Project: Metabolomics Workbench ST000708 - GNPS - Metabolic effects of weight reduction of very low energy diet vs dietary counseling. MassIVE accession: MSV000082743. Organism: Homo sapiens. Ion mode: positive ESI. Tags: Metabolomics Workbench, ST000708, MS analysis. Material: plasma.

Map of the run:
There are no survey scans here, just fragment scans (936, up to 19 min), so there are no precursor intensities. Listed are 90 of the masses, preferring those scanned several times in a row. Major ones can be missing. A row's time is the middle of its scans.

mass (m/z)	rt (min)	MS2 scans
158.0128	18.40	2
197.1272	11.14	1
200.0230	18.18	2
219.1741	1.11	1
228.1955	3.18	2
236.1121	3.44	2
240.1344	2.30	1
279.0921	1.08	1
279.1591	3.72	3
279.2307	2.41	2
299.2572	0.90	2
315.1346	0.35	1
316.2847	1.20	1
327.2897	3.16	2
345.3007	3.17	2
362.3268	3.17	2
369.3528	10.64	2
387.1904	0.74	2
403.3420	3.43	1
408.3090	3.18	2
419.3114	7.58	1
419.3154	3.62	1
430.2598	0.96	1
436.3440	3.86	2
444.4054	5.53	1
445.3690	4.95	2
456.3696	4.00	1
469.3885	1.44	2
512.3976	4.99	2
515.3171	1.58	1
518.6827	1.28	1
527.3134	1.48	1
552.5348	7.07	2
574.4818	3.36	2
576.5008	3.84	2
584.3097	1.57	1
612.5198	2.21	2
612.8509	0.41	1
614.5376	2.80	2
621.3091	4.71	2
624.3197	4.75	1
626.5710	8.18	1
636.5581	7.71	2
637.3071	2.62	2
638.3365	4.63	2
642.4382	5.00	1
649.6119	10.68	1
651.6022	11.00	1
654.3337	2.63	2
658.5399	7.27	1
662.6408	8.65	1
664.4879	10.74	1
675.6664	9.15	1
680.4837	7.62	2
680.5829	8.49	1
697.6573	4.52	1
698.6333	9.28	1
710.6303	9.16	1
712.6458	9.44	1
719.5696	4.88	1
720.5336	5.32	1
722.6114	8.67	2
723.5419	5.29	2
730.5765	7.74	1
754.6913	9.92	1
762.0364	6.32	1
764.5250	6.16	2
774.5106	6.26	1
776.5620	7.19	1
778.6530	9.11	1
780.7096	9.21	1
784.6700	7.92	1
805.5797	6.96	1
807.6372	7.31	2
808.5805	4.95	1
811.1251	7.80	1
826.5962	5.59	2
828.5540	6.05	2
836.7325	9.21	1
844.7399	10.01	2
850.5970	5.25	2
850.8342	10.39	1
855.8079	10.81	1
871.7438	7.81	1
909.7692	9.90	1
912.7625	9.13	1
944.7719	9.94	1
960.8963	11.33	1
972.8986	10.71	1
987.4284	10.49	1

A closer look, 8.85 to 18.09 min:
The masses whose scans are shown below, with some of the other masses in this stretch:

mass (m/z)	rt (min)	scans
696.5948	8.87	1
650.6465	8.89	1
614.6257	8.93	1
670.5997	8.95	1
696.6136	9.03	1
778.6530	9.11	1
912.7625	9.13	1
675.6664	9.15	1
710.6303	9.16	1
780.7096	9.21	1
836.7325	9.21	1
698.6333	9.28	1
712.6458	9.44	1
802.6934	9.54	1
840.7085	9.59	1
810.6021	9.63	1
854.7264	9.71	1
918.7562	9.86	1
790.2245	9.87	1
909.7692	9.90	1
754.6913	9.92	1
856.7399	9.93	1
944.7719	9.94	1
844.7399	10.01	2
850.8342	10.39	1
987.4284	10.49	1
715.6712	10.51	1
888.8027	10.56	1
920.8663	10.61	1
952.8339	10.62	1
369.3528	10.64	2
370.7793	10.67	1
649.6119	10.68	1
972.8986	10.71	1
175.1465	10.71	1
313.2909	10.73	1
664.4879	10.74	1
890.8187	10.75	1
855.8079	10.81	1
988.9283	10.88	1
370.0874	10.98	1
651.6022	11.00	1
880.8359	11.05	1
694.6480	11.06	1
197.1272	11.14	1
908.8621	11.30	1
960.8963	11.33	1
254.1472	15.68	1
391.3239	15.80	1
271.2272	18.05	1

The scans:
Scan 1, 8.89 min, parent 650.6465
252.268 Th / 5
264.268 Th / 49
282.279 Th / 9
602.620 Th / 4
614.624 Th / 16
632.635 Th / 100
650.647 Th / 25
Lipid: Cer 18:1;O2/24:0 (C42H83NO3, [M+H]+). Double-bond positions are not determined.
Annotated peaks: 650.647 C42H84NO3+ precursor; 632.635 C42H82NO2+; 614.624 C42H80NO+; 602.620 C41H80NO+; 282.279 C18H36NO+; 264.268 C18H34N+; 252.268 C17H34N+

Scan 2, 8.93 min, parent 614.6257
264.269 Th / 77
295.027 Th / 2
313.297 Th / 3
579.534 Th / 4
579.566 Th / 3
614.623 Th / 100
Comes out with scan 1, and the two masses fit one molecule, C42H83NO3, as [M+H]+ there and [M+H-2H2O]+ here. The ion is then C42H80NO+.
Annotated peaks: 614.623 C42H80NO+ precursor; 264.269 C18H34N+

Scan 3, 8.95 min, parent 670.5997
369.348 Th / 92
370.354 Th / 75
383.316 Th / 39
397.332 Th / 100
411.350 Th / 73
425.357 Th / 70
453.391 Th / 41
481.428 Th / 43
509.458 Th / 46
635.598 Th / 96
Best ion formula, uncertain: C40H80NO6+.

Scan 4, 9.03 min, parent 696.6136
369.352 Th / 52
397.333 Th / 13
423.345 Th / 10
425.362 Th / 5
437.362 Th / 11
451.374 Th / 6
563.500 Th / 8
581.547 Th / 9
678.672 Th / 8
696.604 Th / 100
Level 3: TG 39:1 | C42H78O6 | [M+NH4]+.
Annotated peaks: 581.547 C37H73O4+; 437.362 C27H49O4+; 425.362 C26H49O4+; 423.345 C26H47O4+; 397.333 C24H45O4+; 369.352 C27H45+

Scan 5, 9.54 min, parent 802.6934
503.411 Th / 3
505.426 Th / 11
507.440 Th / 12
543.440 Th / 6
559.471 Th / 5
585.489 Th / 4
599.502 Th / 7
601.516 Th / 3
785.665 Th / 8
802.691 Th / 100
triacylglycerol; TG 47:4; C50H88O6; [M+NH4]+. Only the total of carbons and double bonds is known.
Annotated peaks: 802.691 C50H92NO6+ precursor; 785.665 C50H89O6+; 601.516 C39H69O4+; 599.502 C39H67O4+; 585.489 C38H65O4+; 559.471 C36H63O4+; 543.440 C35H59O4+; 507.440 C32H59O4+; 505.426 C32H57O4+; 503.411 C32H55O4+

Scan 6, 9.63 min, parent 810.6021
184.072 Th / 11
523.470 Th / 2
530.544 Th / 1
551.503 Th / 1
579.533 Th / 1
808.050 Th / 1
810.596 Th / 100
Ion formula C46H85NO8P+; adduct and structure open.

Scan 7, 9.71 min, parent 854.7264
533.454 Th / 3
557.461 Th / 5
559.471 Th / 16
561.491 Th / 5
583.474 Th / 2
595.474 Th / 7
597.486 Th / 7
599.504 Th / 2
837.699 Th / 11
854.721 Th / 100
Ion formula C54H96NO6+; adduct and structure open. (p = 0.98). Likely class: Glycerolipids.
Annotated peaks: 854.721 C54H96NO6+ precursor; 837.699 C54H93O6+; 599.504 C39H67O4+; 597.486 C39H65O4+; 595.474 C39H63O4+; 583.474 C38H63O4+; 561.491 C39H63NO+•; 559.471 C36H63O4+; 533.454 C34H61O4+

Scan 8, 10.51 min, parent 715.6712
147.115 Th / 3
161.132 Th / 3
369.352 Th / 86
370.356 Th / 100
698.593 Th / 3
Candidate ion formulas, none certain: C46H87N2O3+, score 0.30.

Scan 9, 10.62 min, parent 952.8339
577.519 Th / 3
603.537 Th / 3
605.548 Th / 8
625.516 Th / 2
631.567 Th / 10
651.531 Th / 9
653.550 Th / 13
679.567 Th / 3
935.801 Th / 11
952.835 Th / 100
Ion formula C61H110NO6+; adduct and structure open. (p = 1.00).
Annotated peaks: 952.835 C61H110NO6+ precursor; 935.801 C61H107O6+; 679.567 C45H75O4+; 653.550 C43H73O4+; 631.567 C41H75O4+; 625.516 C41H69O4+; 605.548 C39H73O4+; 577.519 C37H69O4+

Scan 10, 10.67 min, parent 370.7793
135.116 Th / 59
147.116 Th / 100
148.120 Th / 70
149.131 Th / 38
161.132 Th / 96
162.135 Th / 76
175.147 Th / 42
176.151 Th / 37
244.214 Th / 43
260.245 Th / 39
Fragments with one fitting formula: 161.132 C12H17+, 147.116 C11H15+, 135.116 C10H15+.

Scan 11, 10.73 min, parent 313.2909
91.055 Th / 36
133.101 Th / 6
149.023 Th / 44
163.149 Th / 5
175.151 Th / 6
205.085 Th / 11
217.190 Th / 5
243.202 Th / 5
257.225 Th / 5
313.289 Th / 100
Fragments with one fitting formula: 91.055 C7H7+.

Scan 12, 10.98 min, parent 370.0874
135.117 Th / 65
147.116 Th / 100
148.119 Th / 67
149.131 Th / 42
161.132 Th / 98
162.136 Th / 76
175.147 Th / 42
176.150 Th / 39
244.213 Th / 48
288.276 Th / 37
Fragments with one fitting formula: 161.132 C12H17+, 147.116 C11H15+, 135.117 C10H15+.

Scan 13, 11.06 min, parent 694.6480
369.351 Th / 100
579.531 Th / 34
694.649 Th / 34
cholesteryl ester; CE 20:2; C47H80O2; [M+NH4]+.
Annotated peaks: 694.649 C47H84NO2+ precursor; 369.351 C27H45+

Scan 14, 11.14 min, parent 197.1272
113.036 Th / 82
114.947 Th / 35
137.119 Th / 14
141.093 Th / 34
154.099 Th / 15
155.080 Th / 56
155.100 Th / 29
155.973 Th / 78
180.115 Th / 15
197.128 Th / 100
Losses from the precursor: C3H6 to 155.080.

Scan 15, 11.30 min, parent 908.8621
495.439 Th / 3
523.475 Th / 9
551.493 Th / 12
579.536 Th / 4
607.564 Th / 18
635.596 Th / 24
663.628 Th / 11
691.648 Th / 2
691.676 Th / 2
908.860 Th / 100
Ion formula C57H114NO6+; adduct and structure open. (p = 1.00). Likely class: Glycerolipids.
Annotated peaks: 908.860 C57H114NO6+ precursor; 663.628 C43H83O4+; 635.596 C41H79O4+; 607.564 C39H75O4+; 579.536 C37H71O4+; 495.439 C31H59O4+

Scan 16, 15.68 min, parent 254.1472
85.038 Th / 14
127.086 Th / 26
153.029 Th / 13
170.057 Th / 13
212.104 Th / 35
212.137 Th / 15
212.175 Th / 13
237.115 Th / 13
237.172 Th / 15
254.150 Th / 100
Losses from the precursor: C2H2O to 212.137.

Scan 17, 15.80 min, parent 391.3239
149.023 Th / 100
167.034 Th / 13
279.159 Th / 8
Likely formula C25H42O3 ([M+H]+, ion C25H43O3+).

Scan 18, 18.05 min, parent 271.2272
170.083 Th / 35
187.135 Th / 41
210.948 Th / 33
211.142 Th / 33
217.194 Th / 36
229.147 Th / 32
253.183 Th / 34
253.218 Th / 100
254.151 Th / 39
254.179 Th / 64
Best ion formula, uncertain: C16H31O3+.

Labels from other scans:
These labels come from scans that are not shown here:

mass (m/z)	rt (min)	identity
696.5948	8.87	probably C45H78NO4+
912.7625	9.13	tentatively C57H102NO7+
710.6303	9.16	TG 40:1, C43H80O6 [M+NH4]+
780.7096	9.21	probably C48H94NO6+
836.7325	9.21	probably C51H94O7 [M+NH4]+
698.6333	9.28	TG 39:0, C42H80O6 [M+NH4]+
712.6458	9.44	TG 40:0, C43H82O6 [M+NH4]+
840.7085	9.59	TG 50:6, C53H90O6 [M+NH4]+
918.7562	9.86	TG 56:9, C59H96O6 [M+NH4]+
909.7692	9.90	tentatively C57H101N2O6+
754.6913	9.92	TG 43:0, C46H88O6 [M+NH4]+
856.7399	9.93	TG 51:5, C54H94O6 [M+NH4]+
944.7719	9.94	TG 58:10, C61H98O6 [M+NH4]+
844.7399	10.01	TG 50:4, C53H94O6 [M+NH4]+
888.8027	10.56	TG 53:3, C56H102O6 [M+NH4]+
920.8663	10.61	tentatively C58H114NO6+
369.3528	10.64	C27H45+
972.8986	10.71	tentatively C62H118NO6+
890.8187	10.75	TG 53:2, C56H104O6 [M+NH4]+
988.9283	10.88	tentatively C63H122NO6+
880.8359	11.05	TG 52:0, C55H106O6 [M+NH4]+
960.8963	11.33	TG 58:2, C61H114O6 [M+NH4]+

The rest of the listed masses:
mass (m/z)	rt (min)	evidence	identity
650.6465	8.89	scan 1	Cer 18:1;O2/24:0, C42H83NO3 [M+H]+
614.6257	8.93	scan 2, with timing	probably [M+H-2H2O]+ of the molecule that gives 650.6465 (Cer 18:1;O2/24:0)
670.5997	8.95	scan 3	tentatively C40H80NO6+
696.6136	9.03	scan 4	TG 39:1, C42H78O6 [M+NH4]+
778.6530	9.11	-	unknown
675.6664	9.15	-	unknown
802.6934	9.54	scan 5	TG 47:4, C50H88O6 [M+NH4]+
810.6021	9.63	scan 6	probably C46H85NO8P+
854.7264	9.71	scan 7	C54H96NO6+
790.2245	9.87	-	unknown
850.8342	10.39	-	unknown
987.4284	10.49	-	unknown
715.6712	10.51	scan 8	unknown
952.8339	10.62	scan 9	C61H110NO6+
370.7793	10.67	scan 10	unknown
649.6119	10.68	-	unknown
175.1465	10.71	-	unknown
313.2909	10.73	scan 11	unknown
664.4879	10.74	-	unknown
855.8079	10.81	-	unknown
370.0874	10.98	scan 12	unknown
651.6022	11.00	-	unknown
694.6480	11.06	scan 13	CE 20:2, C47H80O2 [M+NH4]+
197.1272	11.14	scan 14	unknown
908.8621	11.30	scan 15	C57H114NO6+
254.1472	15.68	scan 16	unknown
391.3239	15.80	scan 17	probably C25H42O3 [M+H]+
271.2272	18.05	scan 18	tentatively C16H31O3+

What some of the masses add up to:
- At 8.89 min, 2 masses probably come from one molecule, Cer 18:1;O2/24:0 (C42H83NO3): 650.6465 [M+H]+ and 614.6257 [M+H-2H2O]+.